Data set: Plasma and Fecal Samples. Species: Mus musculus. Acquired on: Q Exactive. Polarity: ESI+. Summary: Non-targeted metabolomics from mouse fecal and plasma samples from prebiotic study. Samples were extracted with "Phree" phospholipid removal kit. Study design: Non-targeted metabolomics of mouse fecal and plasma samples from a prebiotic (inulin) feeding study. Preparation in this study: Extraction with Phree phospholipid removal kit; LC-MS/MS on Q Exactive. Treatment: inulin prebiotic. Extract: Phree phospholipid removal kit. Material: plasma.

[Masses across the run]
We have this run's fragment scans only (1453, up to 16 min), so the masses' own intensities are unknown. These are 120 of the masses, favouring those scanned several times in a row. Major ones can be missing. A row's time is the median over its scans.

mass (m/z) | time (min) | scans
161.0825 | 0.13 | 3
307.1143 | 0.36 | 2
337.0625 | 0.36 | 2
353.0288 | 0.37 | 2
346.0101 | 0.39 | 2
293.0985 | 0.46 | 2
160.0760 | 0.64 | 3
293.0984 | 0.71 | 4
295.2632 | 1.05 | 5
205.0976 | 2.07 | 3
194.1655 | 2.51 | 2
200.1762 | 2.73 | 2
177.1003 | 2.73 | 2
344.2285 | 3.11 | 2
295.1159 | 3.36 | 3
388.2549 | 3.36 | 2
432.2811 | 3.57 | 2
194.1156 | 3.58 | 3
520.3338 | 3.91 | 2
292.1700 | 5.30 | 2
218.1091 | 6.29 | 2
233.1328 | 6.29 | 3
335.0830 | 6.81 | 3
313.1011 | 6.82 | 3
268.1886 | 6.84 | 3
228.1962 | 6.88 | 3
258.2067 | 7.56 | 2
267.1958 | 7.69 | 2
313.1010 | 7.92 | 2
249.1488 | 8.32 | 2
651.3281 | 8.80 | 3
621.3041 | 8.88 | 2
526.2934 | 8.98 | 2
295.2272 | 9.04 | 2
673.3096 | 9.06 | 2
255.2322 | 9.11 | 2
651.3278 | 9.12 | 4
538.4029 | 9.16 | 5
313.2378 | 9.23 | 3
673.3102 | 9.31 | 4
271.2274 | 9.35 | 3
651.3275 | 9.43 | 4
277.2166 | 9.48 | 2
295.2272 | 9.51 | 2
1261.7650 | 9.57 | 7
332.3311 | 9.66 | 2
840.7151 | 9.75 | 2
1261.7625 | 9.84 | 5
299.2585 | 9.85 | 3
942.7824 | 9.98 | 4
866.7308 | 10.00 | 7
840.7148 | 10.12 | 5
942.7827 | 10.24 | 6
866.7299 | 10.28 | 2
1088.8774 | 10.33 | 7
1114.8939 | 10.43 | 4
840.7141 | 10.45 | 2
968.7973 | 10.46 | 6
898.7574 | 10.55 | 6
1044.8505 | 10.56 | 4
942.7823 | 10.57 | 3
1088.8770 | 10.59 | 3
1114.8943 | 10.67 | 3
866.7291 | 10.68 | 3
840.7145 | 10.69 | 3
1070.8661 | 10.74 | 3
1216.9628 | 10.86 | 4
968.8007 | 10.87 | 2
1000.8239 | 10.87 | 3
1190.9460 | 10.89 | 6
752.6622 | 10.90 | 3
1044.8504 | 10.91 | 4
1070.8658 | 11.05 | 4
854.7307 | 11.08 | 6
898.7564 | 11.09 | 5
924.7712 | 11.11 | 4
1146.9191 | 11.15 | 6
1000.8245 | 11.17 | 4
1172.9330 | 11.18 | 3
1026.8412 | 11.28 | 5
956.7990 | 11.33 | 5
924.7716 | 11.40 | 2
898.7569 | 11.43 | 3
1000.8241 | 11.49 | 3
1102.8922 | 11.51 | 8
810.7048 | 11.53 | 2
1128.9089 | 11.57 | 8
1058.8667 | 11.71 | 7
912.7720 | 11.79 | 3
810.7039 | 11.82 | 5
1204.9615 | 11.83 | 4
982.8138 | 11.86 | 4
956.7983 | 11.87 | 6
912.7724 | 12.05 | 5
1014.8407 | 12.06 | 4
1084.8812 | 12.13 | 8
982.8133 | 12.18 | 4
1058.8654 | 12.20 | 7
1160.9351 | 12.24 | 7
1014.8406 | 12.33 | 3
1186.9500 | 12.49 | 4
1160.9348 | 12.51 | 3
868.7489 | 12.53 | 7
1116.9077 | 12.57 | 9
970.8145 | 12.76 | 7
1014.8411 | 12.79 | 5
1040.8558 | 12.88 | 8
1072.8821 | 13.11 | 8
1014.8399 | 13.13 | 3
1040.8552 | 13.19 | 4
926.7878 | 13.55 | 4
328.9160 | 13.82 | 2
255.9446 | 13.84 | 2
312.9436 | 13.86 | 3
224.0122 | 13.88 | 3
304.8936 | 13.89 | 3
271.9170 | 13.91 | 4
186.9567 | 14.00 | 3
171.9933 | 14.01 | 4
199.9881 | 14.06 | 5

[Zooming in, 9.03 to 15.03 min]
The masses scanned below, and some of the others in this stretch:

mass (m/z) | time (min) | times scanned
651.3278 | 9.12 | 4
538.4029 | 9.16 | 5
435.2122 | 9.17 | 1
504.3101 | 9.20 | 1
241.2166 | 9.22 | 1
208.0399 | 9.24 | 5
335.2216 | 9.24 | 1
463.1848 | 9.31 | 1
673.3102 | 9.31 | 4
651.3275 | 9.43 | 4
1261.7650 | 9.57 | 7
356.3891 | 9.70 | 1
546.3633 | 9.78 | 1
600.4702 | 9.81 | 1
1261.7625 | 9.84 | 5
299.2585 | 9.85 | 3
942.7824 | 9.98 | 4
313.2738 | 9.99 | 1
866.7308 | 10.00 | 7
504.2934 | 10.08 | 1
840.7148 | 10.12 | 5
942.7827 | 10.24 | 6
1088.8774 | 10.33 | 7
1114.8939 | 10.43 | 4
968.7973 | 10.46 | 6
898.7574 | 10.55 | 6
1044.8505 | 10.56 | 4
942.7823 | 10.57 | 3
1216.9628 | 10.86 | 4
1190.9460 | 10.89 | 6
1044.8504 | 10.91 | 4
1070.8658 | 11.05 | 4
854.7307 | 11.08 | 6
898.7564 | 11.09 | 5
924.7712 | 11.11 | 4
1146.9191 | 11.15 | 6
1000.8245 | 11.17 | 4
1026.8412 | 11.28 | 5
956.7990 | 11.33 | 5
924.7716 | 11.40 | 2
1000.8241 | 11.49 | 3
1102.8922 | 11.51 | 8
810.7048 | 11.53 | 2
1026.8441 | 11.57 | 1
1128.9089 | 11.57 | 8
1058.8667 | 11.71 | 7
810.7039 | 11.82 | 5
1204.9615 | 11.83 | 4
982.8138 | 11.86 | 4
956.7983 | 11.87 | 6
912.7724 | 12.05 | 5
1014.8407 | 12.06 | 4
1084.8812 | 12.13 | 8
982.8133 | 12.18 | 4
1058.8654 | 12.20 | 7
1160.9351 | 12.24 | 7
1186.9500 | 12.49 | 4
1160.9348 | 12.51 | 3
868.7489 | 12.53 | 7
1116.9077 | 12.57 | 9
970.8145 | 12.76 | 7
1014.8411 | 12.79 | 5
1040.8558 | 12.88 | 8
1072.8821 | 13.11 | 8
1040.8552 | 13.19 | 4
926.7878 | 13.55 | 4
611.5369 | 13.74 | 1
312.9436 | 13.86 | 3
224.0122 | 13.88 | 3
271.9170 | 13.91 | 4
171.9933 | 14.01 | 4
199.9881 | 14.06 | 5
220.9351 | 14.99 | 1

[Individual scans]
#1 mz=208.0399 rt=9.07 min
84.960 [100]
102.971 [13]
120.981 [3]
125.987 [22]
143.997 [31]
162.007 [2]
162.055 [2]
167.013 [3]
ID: Likely calcium adduct ion: CaC7H10N3O2+. (p = 0.80)

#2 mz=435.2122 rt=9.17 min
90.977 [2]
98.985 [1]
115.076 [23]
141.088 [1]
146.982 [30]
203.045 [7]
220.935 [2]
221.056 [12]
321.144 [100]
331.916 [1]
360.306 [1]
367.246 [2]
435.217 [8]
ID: Likely formula C18H37O8P ([M+Na]+, ion C18H37NaO8P+). (p = 0.98). Likely class: Organic phosphoric acids and derivatives.
Candidates for C18H37O8P [M+Na]+, with the chance of each:
0.11 bis(2-butoxyethyl) 2-(4-oxobutoxy)ethyl phosphate, CCCCOCCOP(=O)(OCCOCCCC)OCCOCCCC=O
0.08 CCCCOCCOP(=O)(OCCOCCCC)OCCOC(=O)CCC (in silico)
0.03 CCCCOCCOP(=O)(OCCOCCCC)OCCOC(=O)C(C)C (in silico)
0.78 other
Assigned peaks:
m/z 435.217 C18H37NaO8P+ precursor
m/z 321.144 C12H27NaO6P+ (loss of C6H10O2)
m/z 221.056 C6H15NaO5P+
m/z 203.045 C6H13NaO4P+
m/z 146.982 C2H5NaO4P+
m/z 115.076 C6H11O2+

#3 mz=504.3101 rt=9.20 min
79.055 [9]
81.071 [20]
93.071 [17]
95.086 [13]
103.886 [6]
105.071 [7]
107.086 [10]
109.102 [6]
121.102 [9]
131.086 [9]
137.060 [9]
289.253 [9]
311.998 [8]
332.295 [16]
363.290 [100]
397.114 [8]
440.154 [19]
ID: [M+H]+ of LPE 20:3, C25H46NO7P (rule-based lipid annotation).
Assigned peaks:
m/z 363.290 C23H39O3+ (loss of C2H8NO4P)
m/z 332.295 C22H38NO+ (loss of C3H9O6P)
m/z 289.253 C20H33O+
m/z 137.060 C8H9O2+
m/z 131.086 C10H11+
m/z 121.102 C9H13+
m/z 109.102 C8H13+
m/z 107.086 C8H11+
m/z 105.071 C8H9+
m/z 95.086 C7H11+
m/z 93.071 C7H9+
m/z 81.071 C6H9+
m/z 79.055 C6H7+

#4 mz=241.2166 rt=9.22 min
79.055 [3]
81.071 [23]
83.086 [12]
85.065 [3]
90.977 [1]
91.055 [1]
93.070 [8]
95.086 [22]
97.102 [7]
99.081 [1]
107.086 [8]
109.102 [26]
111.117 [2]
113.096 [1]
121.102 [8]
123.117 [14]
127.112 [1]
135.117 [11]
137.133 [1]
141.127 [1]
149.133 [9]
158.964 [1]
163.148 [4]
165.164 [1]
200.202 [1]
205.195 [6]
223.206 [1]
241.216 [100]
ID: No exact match. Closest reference: FA 20:2 ([M+H]+ 309.2788), shifted by -68.0626 (-C5H8). Likely C15H28O2, observed as [M+H]+. Treat the relationship as a lead only.
Assigned peaks:
m/z 241.216 C15H29O2+ precursor
m/z 223.206 C15H27O+ (loss of H2O)
m/z 205.195 C15H25+ (loss of 2 H2O)
m/z 163.148 C12H19+
m/z 137.133 C10H17+ (loss of C5H12O2)
m/z 123.117 C9H15+ (loss of C6H14O2)
m/z 121.102 C9H13+
m/z 111.117 C8H15+ (loss of C7H14O2)
m/z 109.102 C8H13+ (loss of C7H16O2)
m/z 107.086 C8H11+
m/z 99.081 C6H11O+ (loss of C9H18O)
m/z 97.102 C7H13+ (loss of C8H16O2)
m/z 95.086 C7H11+ (loss of C8H18O2)
m/z 93.070 C7H9+
m/z 91.055 C7H7+
m/z 85.065 C5H9O+ (loss of C10H20O)
m/z 83.086 C6H11+ (loss of C9H18O2)
m/z 81.071 C6H9+ (loss of C9H20O2)
m/z 79.055 C6H7+

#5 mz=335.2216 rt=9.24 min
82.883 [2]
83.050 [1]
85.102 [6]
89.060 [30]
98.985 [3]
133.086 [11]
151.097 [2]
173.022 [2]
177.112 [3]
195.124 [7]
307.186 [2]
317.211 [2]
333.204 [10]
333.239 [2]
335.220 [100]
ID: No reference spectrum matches. No formula scored well. Low-mass fragments fit 151.097 C6H15O4+, 133.086 C6H13O3+, 89.060 C4H9O2+, 85.102 C6H13+. Possible markers: 133.086 (polyethylene glycol unit), 89.060 (polyethylene glycol unit).

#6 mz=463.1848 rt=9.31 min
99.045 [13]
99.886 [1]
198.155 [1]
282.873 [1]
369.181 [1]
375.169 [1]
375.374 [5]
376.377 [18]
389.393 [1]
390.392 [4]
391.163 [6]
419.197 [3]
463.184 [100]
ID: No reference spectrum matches. No formula scored well. Precursor loses CO2 to 419.197. Low-mass fragments fit 99.045 C5H7O2+.

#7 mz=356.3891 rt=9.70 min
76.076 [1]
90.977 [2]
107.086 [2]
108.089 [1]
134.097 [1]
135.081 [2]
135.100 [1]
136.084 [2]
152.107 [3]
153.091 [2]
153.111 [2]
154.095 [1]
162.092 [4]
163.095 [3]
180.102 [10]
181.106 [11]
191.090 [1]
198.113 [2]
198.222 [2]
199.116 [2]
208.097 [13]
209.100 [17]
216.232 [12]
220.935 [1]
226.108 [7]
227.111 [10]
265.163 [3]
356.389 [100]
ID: Composition C23H50NO+; not identified further. A better scan would help confirm this.

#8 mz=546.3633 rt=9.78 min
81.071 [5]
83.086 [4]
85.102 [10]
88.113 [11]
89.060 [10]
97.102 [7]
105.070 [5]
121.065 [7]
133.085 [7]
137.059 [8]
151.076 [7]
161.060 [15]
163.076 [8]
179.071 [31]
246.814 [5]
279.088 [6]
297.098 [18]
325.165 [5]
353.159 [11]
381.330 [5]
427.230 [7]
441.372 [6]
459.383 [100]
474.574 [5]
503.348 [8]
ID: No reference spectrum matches. No formula scored well. Low-mass fragments fit 121.065 C8H9O+, 97.102 C7H13+, 89.060 C4H9O2+, 88.113 C5H14N+, 85.102 C6H13+.

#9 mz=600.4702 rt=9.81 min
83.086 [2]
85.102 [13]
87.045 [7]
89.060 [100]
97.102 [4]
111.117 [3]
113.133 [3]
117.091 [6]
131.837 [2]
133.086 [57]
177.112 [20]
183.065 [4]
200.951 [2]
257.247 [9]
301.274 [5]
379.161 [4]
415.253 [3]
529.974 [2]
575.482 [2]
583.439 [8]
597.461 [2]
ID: [M+NH4]+ of C30H62O10. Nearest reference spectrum Polidocanol, CCCCCCCCCCCCOCCOCCOCCOCCOCCOCCOCCOCCOCCO; the fit is partial, so an isomer is as likely. Chain, branch and double-bond positions are not determined. Belongs to Organic oxygen compounds / Organooxygen compounds.
Assigned peaks:
m/z 301.274 C18H37O3+
m/z 257.247 C16H33O2+
m/z 177.112 C8H17O4+
m/z 133.086 C6H13O3+
m/z 117.091 C6H13O2+
m/z 89.060 C4H9O2+
m/z 85.102 C6H13+

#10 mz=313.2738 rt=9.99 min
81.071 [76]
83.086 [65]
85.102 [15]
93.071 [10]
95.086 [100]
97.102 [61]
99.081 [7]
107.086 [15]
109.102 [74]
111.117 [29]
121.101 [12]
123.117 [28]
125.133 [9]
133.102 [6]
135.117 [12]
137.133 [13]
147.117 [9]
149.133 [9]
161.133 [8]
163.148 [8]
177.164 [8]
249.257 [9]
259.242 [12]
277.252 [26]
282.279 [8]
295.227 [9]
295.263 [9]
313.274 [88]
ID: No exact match. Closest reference: Lactobacillic acid, CCCCCCC1CC1CCCCCCCCCC(=O)O ([M+H]+ 297.2788), shifted by +15.9949 (+O). That gives C19H36O3 ([M+H]+). The link is tentative.
Assigned peaks:
m/z 313.274 C19H37O3+ precursor
m/z 295.263 C19H35O2+ (loss of H2O)
m/z 277.252 C19H33O+ (loss of 2 H2O)
m/z 163.148 C12H19+
m/z 149.133 C11H17+
m/z 137.133 C10H17+ (loss of C9H20O3)
m/z 135.117 C10H15+
m/z 125.133 C9H17+ (loss of C10H20O3)
m/z 123.117 C9H15+ (loss of C10H22O3)
m/z 121.101 C9H13+
m/z 111.117 C8H15+
m/z 109.102 C8H13+
m/z 107.086 C8H11+
m/z 99.081 C6H11O+
m/z 97.102 C7H13+
m/z 95.086 C7H11+
m/z 93.071 C7H9+
m/z 85.102 C6H13+
m/z 83.086 C6H11+
m/z 81.071 C6H9+

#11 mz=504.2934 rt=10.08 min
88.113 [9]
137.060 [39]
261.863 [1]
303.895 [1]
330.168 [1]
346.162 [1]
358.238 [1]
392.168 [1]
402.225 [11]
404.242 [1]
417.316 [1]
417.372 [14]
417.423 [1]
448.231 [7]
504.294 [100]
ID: Tentative composition C26H43NNaO7+. (p = 0.79).
Assigned peaks:
m/z 504.294 C26H43NNaO7+ precursor
m/z 448.231 C22H35NNaO7+ (loss of C4H8)
m/z 402.225 C21H33NNaO5+ (loss of C5H10O2)
m/z 137.060 C8H9O2+
m/z 88.113 C5H14N+

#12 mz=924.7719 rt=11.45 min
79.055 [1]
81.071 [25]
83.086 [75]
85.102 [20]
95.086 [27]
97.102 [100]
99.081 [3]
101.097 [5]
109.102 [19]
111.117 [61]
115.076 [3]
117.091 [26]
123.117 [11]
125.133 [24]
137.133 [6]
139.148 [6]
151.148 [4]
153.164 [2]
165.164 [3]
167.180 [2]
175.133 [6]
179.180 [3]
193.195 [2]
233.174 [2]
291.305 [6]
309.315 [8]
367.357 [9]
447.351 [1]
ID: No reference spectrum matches. No formula scored well. Low-mass fragments fit 139.148 C10H19+, 137.133 C10H17+, 125.133 C9H17+, 123.117 C9H15+, 117.091 C6H13O2+, 111.117 C8H15+, 109.102 C8H13+, 97.102 C7H13+, 95.086 C7H11+, 85.102 C6H13+, 83.086 C6H11+, 81.071 C6H9+.

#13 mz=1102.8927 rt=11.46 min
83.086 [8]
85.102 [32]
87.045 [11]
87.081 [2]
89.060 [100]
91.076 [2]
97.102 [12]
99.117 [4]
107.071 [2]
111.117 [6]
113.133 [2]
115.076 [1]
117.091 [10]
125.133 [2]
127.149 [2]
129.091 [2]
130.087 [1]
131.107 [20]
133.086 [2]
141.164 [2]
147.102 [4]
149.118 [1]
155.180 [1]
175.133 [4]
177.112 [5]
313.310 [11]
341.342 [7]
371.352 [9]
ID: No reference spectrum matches. No formula scored well. Low-mass fragments fit 131.107 C7H15O2+, 117.091 C6H13O2+, 111.117 C8H15+, 97.102 C7H13+, 89.060 C4H9O2+, 87.045 C4H7O2+, 85.102 C6H13+, 83.086 C6H11+. Possible markers: 89.060 (polyethylene glycol unit).

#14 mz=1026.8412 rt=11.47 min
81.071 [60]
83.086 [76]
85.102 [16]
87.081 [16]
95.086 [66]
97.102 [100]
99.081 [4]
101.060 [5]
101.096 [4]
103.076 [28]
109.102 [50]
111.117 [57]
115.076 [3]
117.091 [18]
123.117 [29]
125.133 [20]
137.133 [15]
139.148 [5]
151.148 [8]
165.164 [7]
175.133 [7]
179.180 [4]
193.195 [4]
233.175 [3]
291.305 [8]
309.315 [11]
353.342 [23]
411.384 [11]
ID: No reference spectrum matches. No formula scored well. Low-mass fragments fit 165.164 C12H21+, 151.148 C11H19+, 137.133 C10H17+, 125.133 C9H17+, 123.117 C9H15+, 117.091 C6H13O2+, 111.117 C8H15+, 109.102 C8H13+, 103.076 C5H11O2+, 101.060 C5H9O2+, 97.102 C7H13+, 95.086 C7H11+, 87.081 C5H11O+, 85.102 C6H13+, 83.086 C6H11+, 81.071 C6H9+.

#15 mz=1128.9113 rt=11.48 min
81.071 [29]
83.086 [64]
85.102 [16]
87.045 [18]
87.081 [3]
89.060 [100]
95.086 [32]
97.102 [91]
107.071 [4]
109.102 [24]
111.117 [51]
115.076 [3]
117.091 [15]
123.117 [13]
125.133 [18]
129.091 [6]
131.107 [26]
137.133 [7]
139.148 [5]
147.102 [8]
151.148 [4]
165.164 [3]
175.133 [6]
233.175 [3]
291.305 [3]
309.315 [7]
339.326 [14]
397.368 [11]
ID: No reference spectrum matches. No formula scored well. Low-mass fragments fit 147.102 C7H15O3+, 137.133 C10H17+, 131.107 C7H15O2+, 129.091 C7H13O2+, 125.133 C9H17+, 123.117 C9H15+, 117.091 C6H13O2+, 111.117 C8H15+, 109.102 C8H13+, 97.102 C7H13+, 95.086 C7H11+, 89.060 C4H9O2+, 87.045 C4H7O2+, 85.102 C6H13+, 83.086 C6H11+, 81.071 C6H9+. Possible markers: 89.060 (polyethylene glycol unit).

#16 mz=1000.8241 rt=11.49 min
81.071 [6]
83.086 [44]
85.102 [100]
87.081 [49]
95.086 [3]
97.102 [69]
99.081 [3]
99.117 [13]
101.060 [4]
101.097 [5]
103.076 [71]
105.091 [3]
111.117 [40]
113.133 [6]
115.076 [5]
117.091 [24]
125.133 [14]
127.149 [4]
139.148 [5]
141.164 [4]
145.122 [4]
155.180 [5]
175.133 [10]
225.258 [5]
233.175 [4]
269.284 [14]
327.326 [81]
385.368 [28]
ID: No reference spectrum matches. No formula scored well. Low-mass fragments fit 155.180 C11H23+, 125.133 C9H17+, 117.091 C6H13O2+, 113.133 C8H17+, 111.117 C8H15+, 103.076 C5H11O2+, 99.117 C7H15+, 97.102 C7H13+, 87.081 C5H11O+, 85.102 C6H13+, 83.086 C6H11+, 81.071 C6H9+.

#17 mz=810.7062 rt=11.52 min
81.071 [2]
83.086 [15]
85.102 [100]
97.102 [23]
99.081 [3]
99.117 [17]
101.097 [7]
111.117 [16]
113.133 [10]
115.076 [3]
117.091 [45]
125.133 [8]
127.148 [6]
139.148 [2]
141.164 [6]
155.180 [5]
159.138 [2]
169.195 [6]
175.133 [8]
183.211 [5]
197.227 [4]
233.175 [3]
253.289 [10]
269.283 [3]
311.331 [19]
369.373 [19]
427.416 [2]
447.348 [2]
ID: Likely formula C45H92O10 ([M+NH4]+, ion C45H96NO10+). A better scan would help confirm this. (p = 0.79).
Candidates for C45H92O10 [M+NH4]+, with the chance of each:
0.11 CCCCCCCCCCCCCCCCCCOCC(C)OCC(C)OCC(C)OCC(C)OCC(C)OCC(C)OCC(C)OCC(C)OCC(C)O (in silico)
0.06 CCCCCCCCCCCCCCCCCCOC(C)COC(C)COC(C)COC(C)COC(C)COC(C)COC(C)COC(C)COC(C)CO
0.83 other
Assigned peaks:
m/z 369.373 C24H49O2+
m/z 311.331 C21H43O+
m/z 253.289 C18H37+
m/z 183.211 C13H27+
m/z 175.133 C9H19O3+
m/z 169.195 C12H25+
m/z 155.180 C11H23+
m/z 141.164 C10H21+
m/z 127.148 C9H19+
m/z 125.133 C9H17+
m/z 117.091 C6H13O2+
m/z 113.133 C8H17+
m/z 111.117 C8H15+
m/z 101.097 C6H13O+
m/z 99.117 C7H15+
m/z 97.102 C7H13+
m/z 85.102 C6H13+
m/z 83.086 C6H11+

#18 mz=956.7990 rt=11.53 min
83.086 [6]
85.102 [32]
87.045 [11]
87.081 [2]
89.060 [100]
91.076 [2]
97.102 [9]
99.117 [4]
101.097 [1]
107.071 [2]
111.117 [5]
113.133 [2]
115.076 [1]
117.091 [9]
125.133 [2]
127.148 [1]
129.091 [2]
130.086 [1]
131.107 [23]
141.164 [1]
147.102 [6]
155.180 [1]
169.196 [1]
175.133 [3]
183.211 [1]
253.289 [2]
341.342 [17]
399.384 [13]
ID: Tentative composition C52H110NO13+. (p = 0.53).
Assigned peaks:
m/z 399.384 C25H51O3+
m/z 341.342 C22H45O2+
m/z 147.102 C7H15O3+
m/z 131.107 C7H15O2+
m/z 117.091 C6H13O2+
m/z 111.117 C8H15+
m/z 97.102 C7H13+
m/z 87.045 C4H7O2+
m/z 85.102 C6H13+
m/z 83.086 C6H11+

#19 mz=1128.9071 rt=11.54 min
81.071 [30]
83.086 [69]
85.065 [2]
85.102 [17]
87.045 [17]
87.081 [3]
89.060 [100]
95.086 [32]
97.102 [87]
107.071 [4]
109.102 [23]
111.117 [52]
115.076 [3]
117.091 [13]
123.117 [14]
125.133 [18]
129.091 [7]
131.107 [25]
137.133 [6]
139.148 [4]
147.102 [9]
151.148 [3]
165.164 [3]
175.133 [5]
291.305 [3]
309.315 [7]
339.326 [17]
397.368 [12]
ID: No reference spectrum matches. No formula scored well. Low-mass fragments fit 147.102 C7H15O3+, 137.133 C10H17+, 131.107 C7H15O2+, 129.091 C7H13O2+, 125.133 C9H17+, 123.117 C9H15+, 117.091 C6H13O2+, 111.117 C8H15+, 109.102 C8H13+, 97.102 C7H13+, 95.086 C7H11+, 89.060 C4H9O2+, 87.045 C4H7O2+, 85.102 C6H13+, 83.086 C6H11+, 81.071 C6H9+. Possible markers: 89.060 (polyethylene glycol unit).

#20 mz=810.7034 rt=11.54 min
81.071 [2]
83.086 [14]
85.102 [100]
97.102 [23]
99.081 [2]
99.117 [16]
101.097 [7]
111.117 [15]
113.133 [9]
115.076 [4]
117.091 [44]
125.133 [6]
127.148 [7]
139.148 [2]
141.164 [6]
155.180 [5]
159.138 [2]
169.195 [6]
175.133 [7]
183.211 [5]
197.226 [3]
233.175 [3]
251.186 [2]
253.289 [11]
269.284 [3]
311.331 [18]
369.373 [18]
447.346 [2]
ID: Likely formula C45H92O10 ([M+NH4]+, ion C45H96NO10+). (p = 0.87).
Candidates for C45H92O10 [M+NH4]+, with the chance of each:
0.15 CCCCCCCCCCCCCCCCCCOCC(C)OCC(C)OCC(C)OCC(C)OCC(C)OCC(C)OCC(C)OCC(C)OCC(C)O (in silico)
0.08 CCCCCCCCCCCCCCCCCCOC(C)COC(C)COC(C)COC(C)COC(C)COC(C)COC(C)COC(C)COC(C)CO
0.77 other
Assigned peaks:
m/z 369.373 C24H49O2+
m/z 311.331 C21H43O+
m/z 253.289 C18H37+
m/z 183.211 C13H27+
m/z 175.133 C9H19O3+
m/z 169.195 C12H25+
m/z 155.180 C11H23+
m/z 141.164 C10H21+
m/z 127.148 C9H19+
m/z 125.133 C9H17+
m/z 117.091 C6H13O2+
m/z 113.133 C8H17+
m/z 111.117 C8H15+
m/z 101.097 C6H13O+
m/z 99.117 C7H15+
m/z 97.102 C7H13+
m/z 85.102 C6H13+
m/z 83.086 C6H11+

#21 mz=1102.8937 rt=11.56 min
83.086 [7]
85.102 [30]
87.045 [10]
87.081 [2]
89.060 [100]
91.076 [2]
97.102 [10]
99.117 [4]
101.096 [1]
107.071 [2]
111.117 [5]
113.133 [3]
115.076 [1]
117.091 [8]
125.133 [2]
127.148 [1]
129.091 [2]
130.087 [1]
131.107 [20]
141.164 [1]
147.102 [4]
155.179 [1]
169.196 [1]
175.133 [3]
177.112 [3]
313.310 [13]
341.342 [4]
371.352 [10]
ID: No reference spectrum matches. No formula scored well. Low-mass fragments fit 131.107 C7H15O2+, 117.091 C6H13O2+, 111.117 C8H15+, 97.102 C7H13+, 89.060 C4H9O2+, 87.045 C4H7O2+, 85.102 C6H13+, 83.086 C6H11+. Possible markers: 89.060 (polyethylene glycol unit).

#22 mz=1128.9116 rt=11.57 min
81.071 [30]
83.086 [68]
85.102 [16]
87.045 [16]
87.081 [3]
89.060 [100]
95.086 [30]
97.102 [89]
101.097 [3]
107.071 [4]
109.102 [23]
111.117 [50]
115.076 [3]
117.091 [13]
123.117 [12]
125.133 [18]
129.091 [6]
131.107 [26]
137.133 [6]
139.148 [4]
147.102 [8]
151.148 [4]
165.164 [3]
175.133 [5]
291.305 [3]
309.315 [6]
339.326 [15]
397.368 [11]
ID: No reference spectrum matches. No formula scored well. Low-mass fragments fit 147.102 C7H15O3+, 137.133 C10H17+, 131.107 C7H15O2+, 129.091 C7H13O2+, 125.133 C9H17+, 123.117 C9H15+, 117.091 C6H13O2+, 111.117 C8H15+, 109.102 C8H13+, 97.102 C7H13+, 95.086 C7H11+, 89.060 C4H9O2+, 87.045 C4H7O2+, 85.102 C6H13+, 83.086 C6H11+, 81.071 C6H9+. Possible markers: 89.060 (polyethylene glycol unit).

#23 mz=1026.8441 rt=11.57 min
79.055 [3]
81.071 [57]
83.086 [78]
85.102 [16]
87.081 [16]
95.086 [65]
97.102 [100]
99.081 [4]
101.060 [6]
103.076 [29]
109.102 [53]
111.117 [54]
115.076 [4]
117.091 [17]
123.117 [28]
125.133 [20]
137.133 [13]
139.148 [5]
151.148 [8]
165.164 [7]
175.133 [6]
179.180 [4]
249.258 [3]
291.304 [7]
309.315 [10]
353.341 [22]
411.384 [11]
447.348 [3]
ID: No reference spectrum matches. No formula scored well. Low-mass fragments fit 165.164 C12H21+, 151.148 C11H19+, 137.133 C10H17+, 125.133 C9H17+, 123.117 C9H15+, 117.091 C6H13O2+, 111.117 C8H15+, 109.102 C8H13+, 103.076 C5H11O2+, 101.060 C5H9O2+, 97.102 C7H13+, 95.086 C7H11+, 87.081 C5H11O+, 85.102 C6H13+, 83.086 C6H11+, 81.071 C6H9+.

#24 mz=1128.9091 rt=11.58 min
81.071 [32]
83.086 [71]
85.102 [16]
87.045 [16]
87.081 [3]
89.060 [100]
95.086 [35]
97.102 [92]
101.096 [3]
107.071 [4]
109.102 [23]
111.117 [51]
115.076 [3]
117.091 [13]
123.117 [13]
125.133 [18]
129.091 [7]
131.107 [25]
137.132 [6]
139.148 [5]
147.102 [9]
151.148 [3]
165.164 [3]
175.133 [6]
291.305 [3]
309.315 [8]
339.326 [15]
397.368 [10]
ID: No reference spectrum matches. No formula scored well. Low-mass fragments fit 147.102 C7H15O3+, 137.132 C10H17+, 131.107 C7H15O2+, 129.091 C7H13O2+, 125.133 C9H17+, 123.117 C9H15+, 117.091 C6H13O2+, 111.117 C8H15+, 109.102 C8H13+, 97.102 C7H13+, 95.086 C7H11+, 89.060 C4H9O2+, 87.045 C4H7O2+, 85.102 C6H13+, 83.086 C6H11+, 81.071 C6H9+. Possible markers: 89.060 (polyethylene glycol unit).

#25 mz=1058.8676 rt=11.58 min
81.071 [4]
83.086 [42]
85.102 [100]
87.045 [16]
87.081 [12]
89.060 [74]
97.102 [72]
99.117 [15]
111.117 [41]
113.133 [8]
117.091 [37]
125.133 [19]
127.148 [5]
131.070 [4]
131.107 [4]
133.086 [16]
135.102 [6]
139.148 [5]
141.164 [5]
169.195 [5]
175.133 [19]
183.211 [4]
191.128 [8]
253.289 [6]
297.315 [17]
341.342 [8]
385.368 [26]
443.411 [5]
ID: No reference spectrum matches. No formula scored well. Low-mass fragments fit 139.148 C10H19+, 135.102 C6H15O3+, 133.086 C6H13O3+, 127.148 C9H19+, 125.133 C9H17+, 117.091 C6H13O2+, 113.133 C8H17+, 111.117 C8H15+, 99.117 C7H15+, 97.102 C7H13+, 89.060 C4H9O2+, 87.081 C5H11O+, 87.045 C4H7O2+, 85.102 C6H13+, 83.086 C6H11+. Possible markers: 133.086 (polyethylene glycol unit), 89.060 (polyethylene glycol unit).

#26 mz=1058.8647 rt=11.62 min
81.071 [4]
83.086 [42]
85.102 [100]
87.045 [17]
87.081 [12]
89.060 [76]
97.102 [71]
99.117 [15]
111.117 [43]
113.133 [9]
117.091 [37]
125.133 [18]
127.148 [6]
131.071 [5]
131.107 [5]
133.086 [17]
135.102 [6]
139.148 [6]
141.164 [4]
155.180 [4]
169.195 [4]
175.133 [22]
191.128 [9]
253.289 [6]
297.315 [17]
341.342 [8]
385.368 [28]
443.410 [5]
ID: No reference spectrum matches. No formula scored well. Low-mass fragments fit 139.148 C10H19+, 135.102 C6H15O3+, 133.086 C6H13O3+, 127.148 C9H19+, 125.133 C9H17+, 117.091 C6H13O2+, 113.133 C8H17+, 111.117 C8H15+, 99.117 C7H15+, 97.102 C7H13+, 89.060 C4H9O2+, 87.081 C5H11O+, 87.045 C4H7O2+, 85.102 C6H13+, 83.086 C6H11+. Possible markers: 133.086 (polyethylene glycol unit), 89.060 (polyethylene glycol unit).

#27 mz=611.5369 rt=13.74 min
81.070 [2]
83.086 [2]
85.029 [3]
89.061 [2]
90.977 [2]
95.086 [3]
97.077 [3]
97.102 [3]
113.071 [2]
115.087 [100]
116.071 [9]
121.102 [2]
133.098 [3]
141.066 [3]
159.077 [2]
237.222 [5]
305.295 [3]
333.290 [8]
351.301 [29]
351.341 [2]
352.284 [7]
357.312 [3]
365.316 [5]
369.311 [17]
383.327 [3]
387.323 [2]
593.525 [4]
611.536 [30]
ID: Likely formula C36H70N2O5 ([M+H]+, ion C36H71N2O5+). (p = 0.97). Likely class: Carboxylic acids and derivatives.
Candidates for C36H70N2O5 [M+H]+, with the chance of each:
0.08 CCCCCCCCCCCCCC(CC(=O)NC(CCCN)C(=O)O)OC(=O)CCCCCCCCCCCC(C)C (in silico)
0.03 CCCCCCCCCCCCCCC(=O)OC(CCCCCCCCCCCCC)CC(=O)NC(CCCN)C(=O)O (in silico)
0.03 CC(C)CCCCCCCCCCCC(=O)OC(CCCCCCCCCCC(C)C)CC(=O)NC(CCCN)C(=O)O (in silico)
0.86 other
Assigned peaks:
m/z 611.536 C36H71N2O5+ precursor
m/z 593.525 C36H69N2O4+ (loss of H2O)
m/z 369.311 C21H41N2O3+
m/z 365.316 C22H41N2O2+
m/z 352.284 C21H38NO3+
m/z 351.301 C21H39N2O2+
m/z 333.290 C21H37N2O+
m/z 237.222 C16H29O+
m/z 116.071 C5H10NO2+
m/z 115.087 C5H11N2O+

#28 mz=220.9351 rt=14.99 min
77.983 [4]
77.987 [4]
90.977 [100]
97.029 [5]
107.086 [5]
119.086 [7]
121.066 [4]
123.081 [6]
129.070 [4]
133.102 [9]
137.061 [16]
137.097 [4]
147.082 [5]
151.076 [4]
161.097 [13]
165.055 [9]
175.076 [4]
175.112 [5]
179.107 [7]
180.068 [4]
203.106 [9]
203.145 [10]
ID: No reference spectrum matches. No formula scored well.

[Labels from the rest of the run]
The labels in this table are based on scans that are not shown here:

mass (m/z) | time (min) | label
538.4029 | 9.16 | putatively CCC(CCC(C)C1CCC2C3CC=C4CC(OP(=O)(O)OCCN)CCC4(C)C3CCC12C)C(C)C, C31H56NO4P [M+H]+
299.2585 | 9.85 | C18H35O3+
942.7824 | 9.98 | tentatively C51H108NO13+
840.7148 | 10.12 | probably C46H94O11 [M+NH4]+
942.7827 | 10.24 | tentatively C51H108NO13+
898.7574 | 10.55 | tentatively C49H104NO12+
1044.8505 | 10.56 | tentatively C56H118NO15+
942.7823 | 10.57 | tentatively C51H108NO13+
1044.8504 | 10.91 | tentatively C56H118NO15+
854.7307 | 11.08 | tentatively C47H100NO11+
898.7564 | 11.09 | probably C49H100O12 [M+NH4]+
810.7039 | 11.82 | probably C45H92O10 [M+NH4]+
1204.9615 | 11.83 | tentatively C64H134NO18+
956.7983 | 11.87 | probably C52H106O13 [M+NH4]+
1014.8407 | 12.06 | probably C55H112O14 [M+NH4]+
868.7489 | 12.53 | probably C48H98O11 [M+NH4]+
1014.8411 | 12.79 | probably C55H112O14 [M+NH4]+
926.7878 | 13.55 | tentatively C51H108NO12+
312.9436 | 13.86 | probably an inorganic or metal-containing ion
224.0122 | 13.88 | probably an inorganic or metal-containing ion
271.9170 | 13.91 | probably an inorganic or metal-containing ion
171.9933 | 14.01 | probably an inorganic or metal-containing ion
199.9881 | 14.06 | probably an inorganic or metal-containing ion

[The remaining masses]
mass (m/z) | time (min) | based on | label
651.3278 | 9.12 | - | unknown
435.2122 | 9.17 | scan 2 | probably C18H37O8P [M+Na]+
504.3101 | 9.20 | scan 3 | LPE 20:3, C25H46NO7P [M+H]+
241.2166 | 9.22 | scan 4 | probably C15H28O2 [M+H]+
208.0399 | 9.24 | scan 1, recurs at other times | probably a calcium adduct ion (perhaps background, or a peak's tail)
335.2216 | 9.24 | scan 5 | unknown
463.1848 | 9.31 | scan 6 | unknown
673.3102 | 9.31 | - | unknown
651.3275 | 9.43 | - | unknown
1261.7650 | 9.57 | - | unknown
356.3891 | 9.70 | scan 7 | probably C23H50NO+
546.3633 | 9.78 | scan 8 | unknown
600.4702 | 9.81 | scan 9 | tentatively Polidocanol or an isomer, C30H62O10 [M+NH4]+, usually a lab contaminant
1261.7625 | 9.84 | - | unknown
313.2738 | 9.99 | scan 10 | probably C19H36O3 [M+H]+
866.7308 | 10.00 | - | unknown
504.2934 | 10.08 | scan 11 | tentatively C26H43NNaO7+
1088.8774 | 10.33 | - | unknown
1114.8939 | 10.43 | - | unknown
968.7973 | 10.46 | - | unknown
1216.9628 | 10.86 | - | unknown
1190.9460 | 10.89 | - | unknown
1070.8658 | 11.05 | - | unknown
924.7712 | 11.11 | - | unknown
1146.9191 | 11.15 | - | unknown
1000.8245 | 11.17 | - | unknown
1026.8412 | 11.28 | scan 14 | unknown
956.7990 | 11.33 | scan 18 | tentatively C52H110NO13+
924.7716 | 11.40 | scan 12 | unknown
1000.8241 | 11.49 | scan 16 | unknown
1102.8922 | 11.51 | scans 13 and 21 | unknown
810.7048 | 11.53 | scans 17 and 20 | probably C45H92O10 [M+NH4]+
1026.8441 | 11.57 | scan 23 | unknown
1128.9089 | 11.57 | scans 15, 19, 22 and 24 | unknown
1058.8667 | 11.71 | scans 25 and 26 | unknown
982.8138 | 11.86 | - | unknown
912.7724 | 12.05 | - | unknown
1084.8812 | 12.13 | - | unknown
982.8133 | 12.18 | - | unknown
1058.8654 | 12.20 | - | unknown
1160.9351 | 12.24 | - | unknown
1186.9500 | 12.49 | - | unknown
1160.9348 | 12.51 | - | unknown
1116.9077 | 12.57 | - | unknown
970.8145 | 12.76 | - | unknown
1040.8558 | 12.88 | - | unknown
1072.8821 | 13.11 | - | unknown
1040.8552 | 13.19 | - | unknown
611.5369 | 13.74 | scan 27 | probably C36H70N2O5 [M+H]+
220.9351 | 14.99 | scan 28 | unknown